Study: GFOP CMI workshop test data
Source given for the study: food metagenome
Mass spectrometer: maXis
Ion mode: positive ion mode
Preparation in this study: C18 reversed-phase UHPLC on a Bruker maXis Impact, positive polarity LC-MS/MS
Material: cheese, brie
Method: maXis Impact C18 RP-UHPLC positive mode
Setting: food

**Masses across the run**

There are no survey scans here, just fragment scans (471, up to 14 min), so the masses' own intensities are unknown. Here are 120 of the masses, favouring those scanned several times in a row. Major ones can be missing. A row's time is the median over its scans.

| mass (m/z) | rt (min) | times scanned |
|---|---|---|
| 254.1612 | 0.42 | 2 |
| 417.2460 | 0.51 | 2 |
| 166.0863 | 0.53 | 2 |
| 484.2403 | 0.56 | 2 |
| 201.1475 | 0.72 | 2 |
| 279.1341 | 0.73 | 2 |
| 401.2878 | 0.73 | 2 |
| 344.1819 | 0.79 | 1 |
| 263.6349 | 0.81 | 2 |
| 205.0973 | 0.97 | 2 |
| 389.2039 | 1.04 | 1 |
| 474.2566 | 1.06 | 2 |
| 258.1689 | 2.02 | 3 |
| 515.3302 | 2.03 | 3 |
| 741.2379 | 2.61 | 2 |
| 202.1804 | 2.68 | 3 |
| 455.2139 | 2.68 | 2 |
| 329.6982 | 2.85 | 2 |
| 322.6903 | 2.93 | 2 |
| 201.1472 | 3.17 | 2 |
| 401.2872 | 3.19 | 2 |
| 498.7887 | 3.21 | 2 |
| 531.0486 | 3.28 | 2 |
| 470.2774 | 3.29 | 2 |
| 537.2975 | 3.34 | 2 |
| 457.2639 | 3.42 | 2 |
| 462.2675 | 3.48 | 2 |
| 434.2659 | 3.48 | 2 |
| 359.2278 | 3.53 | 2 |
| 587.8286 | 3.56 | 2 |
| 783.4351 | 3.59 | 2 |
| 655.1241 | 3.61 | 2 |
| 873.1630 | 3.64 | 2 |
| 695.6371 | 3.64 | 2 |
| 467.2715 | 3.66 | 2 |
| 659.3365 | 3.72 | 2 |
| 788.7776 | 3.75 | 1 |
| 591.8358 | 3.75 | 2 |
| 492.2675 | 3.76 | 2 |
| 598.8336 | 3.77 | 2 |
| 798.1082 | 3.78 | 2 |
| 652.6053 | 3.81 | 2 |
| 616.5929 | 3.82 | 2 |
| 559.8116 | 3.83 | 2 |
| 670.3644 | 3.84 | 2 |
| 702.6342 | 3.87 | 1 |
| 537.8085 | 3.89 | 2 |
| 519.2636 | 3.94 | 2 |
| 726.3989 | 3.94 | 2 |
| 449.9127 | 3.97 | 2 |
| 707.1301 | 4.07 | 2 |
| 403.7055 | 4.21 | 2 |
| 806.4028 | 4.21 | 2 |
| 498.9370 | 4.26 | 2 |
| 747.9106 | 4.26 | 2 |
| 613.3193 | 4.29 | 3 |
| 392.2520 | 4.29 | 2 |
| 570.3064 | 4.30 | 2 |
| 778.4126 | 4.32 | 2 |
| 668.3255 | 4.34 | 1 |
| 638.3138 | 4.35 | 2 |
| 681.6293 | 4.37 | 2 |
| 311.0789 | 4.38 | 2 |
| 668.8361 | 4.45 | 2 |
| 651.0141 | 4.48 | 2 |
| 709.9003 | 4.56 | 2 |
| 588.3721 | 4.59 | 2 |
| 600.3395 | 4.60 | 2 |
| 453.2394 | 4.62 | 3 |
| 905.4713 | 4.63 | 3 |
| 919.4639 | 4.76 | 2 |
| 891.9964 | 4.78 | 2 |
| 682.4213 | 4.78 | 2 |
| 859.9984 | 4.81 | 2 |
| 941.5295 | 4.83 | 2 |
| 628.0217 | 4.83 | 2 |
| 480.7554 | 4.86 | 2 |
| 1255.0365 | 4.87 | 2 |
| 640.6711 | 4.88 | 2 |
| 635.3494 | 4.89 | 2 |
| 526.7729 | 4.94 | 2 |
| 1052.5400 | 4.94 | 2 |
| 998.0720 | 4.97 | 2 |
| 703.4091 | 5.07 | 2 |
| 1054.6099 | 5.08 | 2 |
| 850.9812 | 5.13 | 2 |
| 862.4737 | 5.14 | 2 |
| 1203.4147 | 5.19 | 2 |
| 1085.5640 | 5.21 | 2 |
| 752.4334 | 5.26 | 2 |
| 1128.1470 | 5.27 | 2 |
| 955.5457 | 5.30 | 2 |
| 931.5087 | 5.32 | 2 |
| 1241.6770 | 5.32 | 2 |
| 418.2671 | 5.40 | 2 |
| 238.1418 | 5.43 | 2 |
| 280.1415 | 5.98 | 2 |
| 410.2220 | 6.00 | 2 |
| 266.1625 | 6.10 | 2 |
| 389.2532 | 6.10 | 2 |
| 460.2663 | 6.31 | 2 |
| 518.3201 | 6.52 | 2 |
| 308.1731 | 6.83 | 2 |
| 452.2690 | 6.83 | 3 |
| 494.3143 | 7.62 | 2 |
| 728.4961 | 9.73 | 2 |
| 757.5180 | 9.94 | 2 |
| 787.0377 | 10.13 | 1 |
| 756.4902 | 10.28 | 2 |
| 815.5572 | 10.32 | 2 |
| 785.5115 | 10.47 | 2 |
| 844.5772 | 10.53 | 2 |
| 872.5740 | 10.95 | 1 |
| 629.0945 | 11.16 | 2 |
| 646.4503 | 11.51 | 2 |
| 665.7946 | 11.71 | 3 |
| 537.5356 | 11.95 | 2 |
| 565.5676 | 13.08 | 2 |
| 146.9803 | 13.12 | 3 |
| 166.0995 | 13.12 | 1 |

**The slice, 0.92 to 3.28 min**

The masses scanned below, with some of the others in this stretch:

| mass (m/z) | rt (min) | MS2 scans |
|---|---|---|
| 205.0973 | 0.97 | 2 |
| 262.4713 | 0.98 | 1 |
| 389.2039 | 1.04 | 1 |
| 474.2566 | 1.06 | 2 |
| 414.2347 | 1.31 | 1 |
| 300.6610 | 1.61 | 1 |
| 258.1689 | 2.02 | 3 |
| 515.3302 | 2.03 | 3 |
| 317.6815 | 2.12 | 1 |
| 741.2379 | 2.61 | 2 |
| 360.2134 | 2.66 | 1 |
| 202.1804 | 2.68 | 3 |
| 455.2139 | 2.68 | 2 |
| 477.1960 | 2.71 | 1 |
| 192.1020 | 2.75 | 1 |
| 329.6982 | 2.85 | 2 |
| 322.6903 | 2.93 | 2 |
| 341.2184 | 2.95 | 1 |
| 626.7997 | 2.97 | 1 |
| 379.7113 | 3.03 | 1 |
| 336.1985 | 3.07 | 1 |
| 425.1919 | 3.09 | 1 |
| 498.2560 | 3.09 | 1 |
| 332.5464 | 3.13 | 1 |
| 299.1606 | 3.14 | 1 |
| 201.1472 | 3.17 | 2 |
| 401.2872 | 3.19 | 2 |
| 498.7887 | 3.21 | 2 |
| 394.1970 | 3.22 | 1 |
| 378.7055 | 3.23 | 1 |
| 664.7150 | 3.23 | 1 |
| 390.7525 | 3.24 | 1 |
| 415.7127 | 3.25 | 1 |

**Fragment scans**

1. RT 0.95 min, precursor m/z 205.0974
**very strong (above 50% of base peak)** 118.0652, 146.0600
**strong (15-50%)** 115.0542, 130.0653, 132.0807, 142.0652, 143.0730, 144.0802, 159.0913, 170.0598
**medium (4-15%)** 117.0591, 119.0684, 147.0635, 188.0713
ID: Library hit: Tryptophan; C11H12N2O2; [M+H]+; [nH]1cc(CC(N)C(=O)O)c2ccccc12. Regioisomers cannot be ruled out by MS2. Belongs to Organoheterocyclic compounds / Indoles and derivatives.
Fragment ions: 115.0542 C9H7+ loss of C2H6N2O2 | 118.0652 C8H8N+ (*c1c[nH]c2ccccc12) | 130.0653 C9H8N+ indolylmethyl (quinolinium) | 132.0807 C9H10N+ (*Cc1c[nH]c2ccccc12) | 142.0652 C10H8N+ loss of CH5NO2 | 143.0730 C10H9N+• | 144.0802 C10H10N+ loss of CH3NO2 | 146.0600 C9H8NO+ loss of C2H5NO | 159.0913 C10H11N2+ tryptophan immonium | 170.0598 C11H8NO+ loss of H2O + NH3 | 188.0713 C11H10NO2+ loss of NH3

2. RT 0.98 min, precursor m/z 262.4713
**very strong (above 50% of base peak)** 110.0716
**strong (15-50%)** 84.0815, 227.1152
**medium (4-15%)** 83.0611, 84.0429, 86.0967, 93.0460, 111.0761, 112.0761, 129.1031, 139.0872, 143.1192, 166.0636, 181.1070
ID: No formula scored well. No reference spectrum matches.

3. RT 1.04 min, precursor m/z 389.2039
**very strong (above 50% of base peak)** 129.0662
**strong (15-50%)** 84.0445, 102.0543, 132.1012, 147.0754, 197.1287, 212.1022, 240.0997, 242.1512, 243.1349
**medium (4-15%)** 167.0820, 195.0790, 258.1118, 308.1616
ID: [M+H]+ of C16H28N4O7; a weak lead is Glu-Gln-Leu, CC(C)CC(NC(=O)C(CCC(N)=O)NC(=O)C(N)CCC(=O)O)C(=O)O or something close to it. (p = 0.51). Likely class: Carboxylic acids and derivatives.
Fragment ions: 84.0445 C4H6NO+ | 102.0543 C4H8NO2+ | 129.0662 C5H9N2O2+ | 132.1012 C6H14NO2+ | 147.0754 C5H11N2O3+ | 167.0820 C8H11N2O2+ | 197.1287 C10H17N2O2+ | 212.1022 C9H14N3O3+ | 243.1349 C11H19N2O4+ | 258.1118 C15H16NO3+ | 308.1616 C15H22N3O4+
Ranked candidates for C16H28N4O7 [M+H]+: Glu-Gln-Leu, CC(C)CC(NC(=O)C(CCC(N)=O)NC(=O)C(N)CCC(=O)O)C(=O)O, p=0.24 | Glu-Gln-Ile, CCC(C)C(NC(=O)C(CCC(N)=O)NC(=O)C(N)CCC(=O)O)C(=O)O, p=0.06 | Gln-Glu-Leu, CC(C)CC(NC(=O)C(CCC(=O)O)NC(=O)C(N)CCC(N)=O)C(=O)O, p=0.03 | other, p=0.67

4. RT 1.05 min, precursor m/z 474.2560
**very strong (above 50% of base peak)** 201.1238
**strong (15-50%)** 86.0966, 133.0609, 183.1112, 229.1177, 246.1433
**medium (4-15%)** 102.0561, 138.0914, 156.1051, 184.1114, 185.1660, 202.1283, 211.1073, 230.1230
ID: Likely formula C20H35N5O8 ([M+H]+, ion C20H36N5O8+). (p = 0.97).
Fragment ions: 86.0966 C5H12N+ | 133.0609 C4H9N2O3+ | 138.0914 C8H12NO+ | 183.1112 C7H13N5O+• | 184.1114 C13H14N+ | 201.1238 C9H17N2O3+ | 211.1073 C10H15N2O3+ | 229.1177 C10H17N2O4+ | 246.1433 C10H20N3O4+
Ranked candidates for C20H35N5O8 [M+H]+: CC(C)CC(NC(=O)C(NC(=O)C(N)CCC(=O)O)C(C)C)C(=O)NC(CC(N)=O)C(=O)O (in silico), p=0.18 | CCC(C)C(NC(=O)C(NC(=O)C(N)CCC(=O)O)C(C)C)C(=O)NC(CC(N)=O)C(=O)O (in silico), p=0.04 | other, p=0.78

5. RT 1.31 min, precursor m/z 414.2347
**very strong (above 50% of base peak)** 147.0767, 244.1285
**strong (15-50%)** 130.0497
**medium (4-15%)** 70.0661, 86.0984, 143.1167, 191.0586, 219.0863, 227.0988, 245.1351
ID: Likely formula C18H31N5O6 ([M+H]+, ion C18H32N5O6+). (p = 0.98). Likely class: Polypeptides.
Fragment ions: 130.0497 C5H8NO3+ | 147.0767 C5H11N2O3+ | 227.0988 C5H15N4O6+ | 244.1285 C10H18N3O4+
Ranked candidates for C18H31N5O6 [M+H]+: CC(C)CC(NC(=O)CN)C(=O)N1CCCC1C(=O)NC(CCC(N)=O)C(=O)O (in silico), p=0.06 | CCC(C)C(NC(=O)CN)C(=O)N1CCCC1C(=O)NC(CCC(N)=O)C(=O)O (in silico), p=0.05 | other, p=0.89

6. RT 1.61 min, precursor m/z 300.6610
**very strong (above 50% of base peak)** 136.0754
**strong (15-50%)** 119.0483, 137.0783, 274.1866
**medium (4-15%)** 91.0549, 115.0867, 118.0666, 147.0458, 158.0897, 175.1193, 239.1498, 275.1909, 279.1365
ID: Small ions: 91.0549 C7H7+. No formula scored well. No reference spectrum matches.

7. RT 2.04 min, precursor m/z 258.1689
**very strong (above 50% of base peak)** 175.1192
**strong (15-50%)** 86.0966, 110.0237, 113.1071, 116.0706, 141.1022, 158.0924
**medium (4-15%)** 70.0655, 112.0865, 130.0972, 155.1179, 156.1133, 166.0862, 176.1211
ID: Tentative composition C13H24NO4+. The call may need more than this one scan. (p = 0.66).
Fragment ions: 70.0655 C4H8N+ | 86.0966 C5H12N+ | 110.0237 C5H4NO2+ | 116.0706 C5H10NO2+
Ranked candidates for C13H23NO4 [M+H]+: 4-oxo-4-(2,2,6,6-tetramethylpiperidin-4-yl)oxybutanoic acid, CC1(C)CC(OC(=O)CCC(=O)O)CC(C)(C)N1, p=0.26 | other, p=0.74

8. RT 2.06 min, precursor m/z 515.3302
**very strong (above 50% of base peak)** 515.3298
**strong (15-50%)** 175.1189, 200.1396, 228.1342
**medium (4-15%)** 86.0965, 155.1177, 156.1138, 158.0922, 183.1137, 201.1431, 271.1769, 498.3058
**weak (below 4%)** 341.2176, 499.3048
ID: Likely formula C22H42N8O6 ([M+H]+, ion C22H43N8O6+). (p = 0.98). Likely class: Polypeptides.
Fragment ions: 86.0965 C5H12N+ | 155.1177 C8H15N2O+ | 158.0922 C6H12N3O2+ | 175.1189 C6H15N4O2+ | 200.1396 C9H18N3O2+ | 228.1342 C10H18N3O3+ | 271.1769 C12H23N4O3+ | 341.2176 C16H29N4O4+ | 515.3298 precursor

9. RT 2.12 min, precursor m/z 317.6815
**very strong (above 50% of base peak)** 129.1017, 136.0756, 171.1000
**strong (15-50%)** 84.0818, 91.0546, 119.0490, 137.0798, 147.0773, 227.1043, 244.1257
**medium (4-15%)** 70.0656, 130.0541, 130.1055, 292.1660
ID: Small ions: 91.0546 C7H7+, 70.0656 C4H8N+. Often a marker: 91.0546 (benzyl or tropylium); isomers are possible. No formula scored well. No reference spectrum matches.

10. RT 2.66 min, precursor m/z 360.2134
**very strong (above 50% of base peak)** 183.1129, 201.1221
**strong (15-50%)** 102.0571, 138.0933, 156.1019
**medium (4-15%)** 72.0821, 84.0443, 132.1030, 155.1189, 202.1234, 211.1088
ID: [M+H]+ of C16H29N3O6; a weak lead is Glu-Val-Leu, CC(C)CC(NC(=O)C(NC(=O)C(N)CCC(=O)O)C(C)C)C(=O)O or something close to it. (p = 0.52).
Fragment ions: 84.0443 C4H6NO+ | 156.1019 C8H14NO2+ | 183.1129 C9H15N2O2+ | 201.1221 C9H17N2O3+
Ranked candidates for C16H29N3O6 [M+H]+: Glu-Val-Leu, CC(C)CC(NC(=O)C(NC(=O)C(N)CCC(=O)O)C(C)C)C(=O)O, p=0.32 | Glu-Val-Ile, CCC(C)C(NC(=O)C(NC(=O)C(N)CCC(=O)O)C(C)C)C(=O)O, p=0.11 | other, p=0.57

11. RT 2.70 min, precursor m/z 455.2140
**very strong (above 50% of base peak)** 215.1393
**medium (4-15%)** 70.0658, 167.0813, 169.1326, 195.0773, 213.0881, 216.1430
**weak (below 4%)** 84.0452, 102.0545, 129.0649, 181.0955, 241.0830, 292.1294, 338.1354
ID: Composition C20H31N4O8+; not identified further. (p = 0.99). Likely class: Polypeptides.
Fragment ions: 70.0658 C4H8N+ | 167.0813 C8H11N2O2+ | 169.1326 C9H17N2O+ | 195.0773 C9H11N2O3+ | 215.1393 C10H19N2O3+

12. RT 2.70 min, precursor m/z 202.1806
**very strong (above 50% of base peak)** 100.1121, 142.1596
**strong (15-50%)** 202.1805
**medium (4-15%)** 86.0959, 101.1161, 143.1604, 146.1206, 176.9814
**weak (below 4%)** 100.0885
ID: Likely formula C11H23NO2 ([M+H]+, ion C11H24NO2+). (p = 0.98). Likely class: Carboxylic acids and derivatives.
Fragment ions: 86.0959 C5H12N+ | 100.1121 C6H14N+ | 142.1596 C9H20N+ loss of C2H4O2 | 202.1805 precursor

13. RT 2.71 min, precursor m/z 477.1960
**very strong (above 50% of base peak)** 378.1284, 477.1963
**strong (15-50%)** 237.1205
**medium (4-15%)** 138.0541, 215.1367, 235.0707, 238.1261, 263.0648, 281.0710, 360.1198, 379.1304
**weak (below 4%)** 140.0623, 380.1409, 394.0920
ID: Likely formula C20H30N4O8 ([M+Na]+, ion C20H30N4NaO8+). (p = 0.97). Likely class: Polypeptides.
Fragment ions: 138.0541 C7H8NO2+ | 215.1367 C8H20N2NaO3+ | 235.0707 C11H11N2O4+ | 237.1205 C10H18N2NaO3+ | 380.1409 C15H23N3NaO7+ loss of C5H7NO | 477.1963 precursor
Ranked candidates for C20H30N4O8 [M+Na]+: CC(C)C(NC(=O)C1CCCN1C(=O)C(CCC(=O)O)NC(=O)C1CCC(=O)N1)C(=O)O (in silico), p=0.23 | other, p=0.77

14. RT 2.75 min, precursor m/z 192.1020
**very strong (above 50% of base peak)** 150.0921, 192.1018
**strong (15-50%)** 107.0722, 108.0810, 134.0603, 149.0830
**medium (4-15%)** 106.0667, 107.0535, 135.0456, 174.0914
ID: Composition C11H14NO2+; not identified further. (p = 1.00). Likely class: Pyridines and derivatives.
Fragment ions: 107.0722 C7H9N+• | 108.0810 C7H10N+ loss of C4H4O2 | 134.0603 C8H8NO+ loss of C3H6O | 149.0830 C9H11NO+• | 174.0914 C11H12NO+ loss of H2O | 192.1018 precursor

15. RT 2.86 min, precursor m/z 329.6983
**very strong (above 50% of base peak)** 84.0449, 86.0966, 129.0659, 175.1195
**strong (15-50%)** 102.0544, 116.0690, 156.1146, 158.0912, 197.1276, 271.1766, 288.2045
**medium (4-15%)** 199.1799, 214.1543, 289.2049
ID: Small ions: 102.0544 C4H8NO2+, 86.0966 C5H12N+, 84.0449 C4H6NO+. Often a marker: 86.0966 (leucine or isoleucine immonium), 84.0449 (glutamate or glutamine fragment); isomers are possible. No formula scored well. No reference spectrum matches.

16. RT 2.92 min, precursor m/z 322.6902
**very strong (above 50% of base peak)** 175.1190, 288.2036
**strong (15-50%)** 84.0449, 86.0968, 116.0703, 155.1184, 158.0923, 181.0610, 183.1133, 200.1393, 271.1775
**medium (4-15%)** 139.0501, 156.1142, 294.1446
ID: Small ions: 116.0703 C5H10NO2+, 86.0968 C5H12N+, 84.0449 C4H6NO+. Often a marker: 86.0968 (leucine or isoleucine immonium), 84.0449 (glutamate or glutamine fragment); isomers are possible. No formula scored well. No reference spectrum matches.

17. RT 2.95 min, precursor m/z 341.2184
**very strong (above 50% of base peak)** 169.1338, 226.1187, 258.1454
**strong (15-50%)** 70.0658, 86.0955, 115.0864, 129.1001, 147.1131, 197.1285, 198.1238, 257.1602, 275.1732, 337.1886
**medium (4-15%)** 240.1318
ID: Likely formula C16H28N4O4 ([M+H]+, ion C16H29N4O4+). (p = 0.83).
Fragment ions: 70.0658 C4H8N+ | 86.0955 C5H12N+ | 115.0864 C5H11N2O+ | 147.1131 C6H15N2O2+ | 169.1338 C9H17N2O+ | 197.1285 C10H17N2O2+ | 198.1238 C9H16N3O2+ | 226.1187 C10H16N3O3+ | 257.1602 C11H21N4O3+ loss of C5H8O | 258.1454 C11H20N3O4+ loss of C5H9N

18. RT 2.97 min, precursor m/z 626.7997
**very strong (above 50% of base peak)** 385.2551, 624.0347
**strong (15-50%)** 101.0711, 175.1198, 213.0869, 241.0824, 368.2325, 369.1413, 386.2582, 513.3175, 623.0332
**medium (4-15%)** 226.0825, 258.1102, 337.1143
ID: Small ions: 101.0711 C4H9N2O+. No formula scored well. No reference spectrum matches.

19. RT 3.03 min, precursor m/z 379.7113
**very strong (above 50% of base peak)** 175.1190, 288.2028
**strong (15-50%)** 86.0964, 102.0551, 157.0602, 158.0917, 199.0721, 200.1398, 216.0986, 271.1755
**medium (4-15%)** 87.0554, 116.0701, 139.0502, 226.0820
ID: Small ions: 158.0917 C6H12N3O2+, 157.0602 C6H9N2O3+, 116.0701 C5H10NO2+, 102.0551 C4H8NO2+, 87.0554 C3H7N2O+, 86.0964 C5H12N+. Often a marker: 86.0964 (leucine or isoleucine immonium); isomers are possible. No formula scored well. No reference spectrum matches.

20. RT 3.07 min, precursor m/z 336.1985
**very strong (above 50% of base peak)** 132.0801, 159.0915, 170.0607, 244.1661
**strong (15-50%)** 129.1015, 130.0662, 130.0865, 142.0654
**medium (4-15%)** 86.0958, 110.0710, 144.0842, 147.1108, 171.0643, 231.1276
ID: Small ions: 132.0801 C9H10N+, 130.0865 C6H12NO2+, 86.0958 C5H12N+. No formula scored well. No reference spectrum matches.

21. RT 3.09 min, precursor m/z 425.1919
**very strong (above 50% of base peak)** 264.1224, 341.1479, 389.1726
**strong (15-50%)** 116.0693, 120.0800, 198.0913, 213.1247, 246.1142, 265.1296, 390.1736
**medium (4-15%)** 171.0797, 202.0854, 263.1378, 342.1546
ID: Likely formula C20H28N2O8 ([M+H]+, ion C20H29N2O8+). (p = 0.98). Likely class: Carboxylic acids and derivatives.
Fragment ions: 120.0800 C8H10N+ | 171.0797 C12H11O+ | 198.0913 C13H12NO+ | 202.0854 C12H12NO2+ | 246.1142 C17H14N2+• | 263.1378 C14H19N2O3+ | 264.1224 C14H18NO4+ | 265.1296 C14H19NO4+• | 341.1479 C19H21N2O4+ | 342.1546 C16H24NO7+ loss of C4H5NO
Ranked candidates for C20H28N2O8 [M+H]+: O=C(CNC(Cc1ccccc1)C(=O)N1CCCC1C(=O)O)C(O)C(O)C(O)CO (in silico), p=0.19 | O=C(O)C1CCCN1C(=O)C(Cc1ccccc1)NCC1(O)OC(CO)C(O)C1O (in silico), p=0.04 | other, p=0.77

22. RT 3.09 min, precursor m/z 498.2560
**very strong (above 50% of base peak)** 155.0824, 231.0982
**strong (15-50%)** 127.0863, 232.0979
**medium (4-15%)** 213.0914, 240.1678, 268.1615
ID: Composition C22H36N5O8+; not identified further. (p = 0.97). Likely class: Polypeptides.
Fragment ions: 127.0863 C6H11N2O+ | 213.0914 C14H13O2+ | 231.0982 C9H15N2O5+ | 232.0979 C16H12N2+• | 268.1615 C8H22N5O5+

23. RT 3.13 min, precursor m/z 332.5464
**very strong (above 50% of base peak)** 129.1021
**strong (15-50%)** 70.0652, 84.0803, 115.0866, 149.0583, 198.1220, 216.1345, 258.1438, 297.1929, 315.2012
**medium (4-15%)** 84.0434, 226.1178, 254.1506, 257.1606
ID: Small ions: 115.0866 C5H11N2O+, 84.0803 C5H10N+, 84.0434 C4H6NO+, 70.0652 C4H8N+. Often a marker: 84.0803 (lysine or pipecolate immonium), 70.0652 (proline immonium); isomers are possible. No formula scored well. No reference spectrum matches.

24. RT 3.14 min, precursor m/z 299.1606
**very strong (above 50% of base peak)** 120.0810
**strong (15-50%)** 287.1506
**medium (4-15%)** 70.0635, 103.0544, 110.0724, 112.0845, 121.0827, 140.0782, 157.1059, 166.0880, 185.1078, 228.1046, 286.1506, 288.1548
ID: Small ions: 120.0810 C8H10N+, 103.0544 C8H7+. Often a marker: 120.0810 (phenylalanine immonium); isomers are possible. Tentative formulas, best first: C14H23N2O5+ 0.14. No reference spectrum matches.

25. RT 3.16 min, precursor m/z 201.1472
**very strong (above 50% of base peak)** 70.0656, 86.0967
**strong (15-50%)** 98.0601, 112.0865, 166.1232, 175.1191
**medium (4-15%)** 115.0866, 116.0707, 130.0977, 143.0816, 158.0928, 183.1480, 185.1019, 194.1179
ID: Small ions: 112.0865 C5H10N3+. No formula scored well. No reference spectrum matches.

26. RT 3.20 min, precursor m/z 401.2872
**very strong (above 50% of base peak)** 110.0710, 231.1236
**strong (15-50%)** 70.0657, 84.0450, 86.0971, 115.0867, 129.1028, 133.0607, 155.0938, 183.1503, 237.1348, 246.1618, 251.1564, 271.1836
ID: Composition C18H37N6O4+; not identified further. A better scan would help confirm this. (p = 0.96).
Fragment ions: 70.0657 C4H8N+ | 84.0450 C4H6NO+ | 86.0971 C5H12N+ | 110.0710 C5H8N3+ | 115.0867 C5H11N2O+ | 129.1028 C6H13N2O+ | 133.0607 C4H9N2O3+ | 237.1348 C13H19NO3+•

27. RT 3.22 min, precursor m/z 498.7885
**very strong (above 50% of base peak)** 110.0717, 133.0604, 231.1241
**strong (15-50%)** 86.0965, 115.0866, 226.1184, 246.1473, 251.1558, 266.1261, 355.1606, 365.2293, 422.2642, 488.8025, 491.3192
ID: Small ions: 115.0866 C5H11N2O+, 86.0965 C5H12N+. Often a marker: 86.0965 (leucine or isoleucine immonium); isomers are possible. No formula scored well. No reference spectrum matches.

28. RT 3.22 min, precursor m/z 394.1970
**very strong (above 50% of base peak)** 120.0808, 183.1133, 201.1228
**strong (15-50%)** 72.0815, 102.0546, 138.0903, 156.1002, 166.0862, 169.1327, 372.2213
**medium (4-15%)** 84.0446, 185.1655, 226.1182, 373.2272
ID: C19H27N3O6, [M+H]+: Glu-Val-Phe or an isomer (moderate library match). CC(C)C(NC(=O)C(N)CCC(=O)O)C(=O)NC(Cc1ccccc1)C(=O)O. (Polypeptides).
Fragment ions: 72.0815 C4H10N+ | 84.0446 C4H6NO+ | 102.0546 C4H8NO2+ | 120.0808 C8H10N+ | 138.0903 C8H12NO+ | 166.0862 C9H12NO2+ | 183.1133 C9H15N2O2+ | 185.1655 C10H21N2O+ | 201.1228 C9H17N2O3+

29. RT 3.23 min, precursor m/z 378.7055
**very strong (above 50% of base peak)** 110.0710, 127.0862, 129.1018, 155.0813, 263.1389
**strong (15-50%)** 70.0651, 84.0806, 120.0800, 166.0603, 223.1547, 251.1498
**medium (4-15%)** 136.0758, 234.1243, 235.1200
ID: Small ions: 136.0758 C8H10NO+, 120.0800 C8H10N+, 84.0806 C5H10N+, 70.0651 C4H8N+. Often a marker: 120.0800 (phenylalanine immonium), 84.0806 (lysine or pipecolate immonium), 70.0651 (proline immonium); isomers are possible. No formula scored well. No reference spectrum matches.

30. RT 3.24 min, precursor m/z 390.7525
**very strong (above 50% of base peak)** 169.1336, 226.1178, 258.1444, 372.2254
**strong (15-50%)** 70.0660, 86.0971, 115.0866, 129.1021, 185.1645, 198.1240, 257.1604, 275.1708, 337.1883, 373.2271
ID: Small ions: 169.1336 C9H17N2O+, 115.0866 C5H11N2O+, 86.0971 C5H12N+. Often a marker: 86.0971 (leucine or isoleucine immonium); isomers are possible. No formula scored well. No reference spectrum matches.

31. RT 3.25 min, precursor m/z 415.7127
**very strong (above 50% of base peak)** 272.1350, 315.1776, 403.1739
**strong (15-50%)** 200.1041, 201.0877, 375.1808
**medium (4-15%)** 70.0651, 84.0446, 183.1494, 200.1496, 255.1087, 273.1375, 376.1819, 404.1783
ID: Small ions: 84.0446 C4H6NO+, 70.0651 C4H8N+. No formula scored well. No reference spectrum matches.

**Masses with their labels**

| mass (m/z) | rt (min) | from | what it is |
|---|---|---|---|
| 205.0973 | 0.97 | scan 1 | putatively Tryptophan, C11H12N2O2 [M+H]+ |
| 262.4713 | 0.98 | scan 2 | no label |
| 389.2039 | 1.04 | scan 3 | tentatively Glu-Gln-Leu or an isomer, C16H28N4O7 [M+H]+ |
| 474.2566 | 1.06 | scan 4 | probably C20H35N5O8 [M+H]+ |
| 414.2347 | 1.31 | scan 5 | probably C18H31N5O6 [M+H]+ |
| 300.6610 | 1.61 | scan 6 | no label |
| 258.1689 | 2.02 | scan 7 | tentatively C13H24NO4+ |
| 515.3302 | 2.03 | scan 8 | probably C22H42N8O6 [M+H]+ |
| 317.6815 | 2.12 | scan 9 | no label |
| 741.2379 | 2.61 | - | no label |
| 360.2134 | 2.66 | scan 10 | tentatively Glu-Val-Leu or an isomer, C16H29N3O6 [M+H]+ |
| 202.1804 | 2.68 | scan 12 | probably C11H23NO2 [M+H]+ |
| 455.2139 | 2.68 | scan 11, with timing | probably [M+H]+ of the molecule that gives 477.1960 (C20H30N4O8) |
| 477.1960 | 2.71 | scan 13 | probably C20H30N4O8 [M+Na]+ |
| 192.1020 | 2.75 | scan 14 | C11H14NO2+ |
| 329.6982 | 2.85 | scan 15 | no label |
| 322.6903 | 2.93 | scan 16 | no label |
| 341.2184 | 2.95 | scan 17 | probably C16H28N4O4 [M+H]+ |
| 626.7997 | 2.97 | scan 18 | no label |
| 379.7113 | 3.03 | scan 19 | no label |
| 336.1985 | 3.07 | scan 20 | no label |
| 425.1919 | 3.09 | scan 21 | probably C20H28N2O8 [M+H]+ |
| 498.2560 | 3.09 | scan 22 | C22H36N5O8+ |
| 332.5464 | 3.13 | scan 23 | no label |
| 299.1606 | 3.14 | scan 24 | no label |
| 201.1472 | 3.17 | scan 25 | no label |
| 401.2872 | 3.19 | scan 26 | probably C18H37N6O4+ |
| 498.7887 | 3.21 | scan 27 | no label |
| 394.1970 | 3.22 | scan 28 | tentatively Glu-Val-Phe or an isomer, C19H27N3O6 [M+H]+ |
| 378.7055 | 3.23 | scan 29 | no label |
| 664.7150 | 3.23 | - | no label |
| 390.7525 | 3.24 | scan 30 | no label |
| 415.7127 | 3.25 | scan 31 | no label |

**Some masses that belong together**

- At 2.71 min, 2 masses probably come from one molecule, C20H30N4O8: 477.1960 [M+Na]+ and 455.2139 [M+H]+.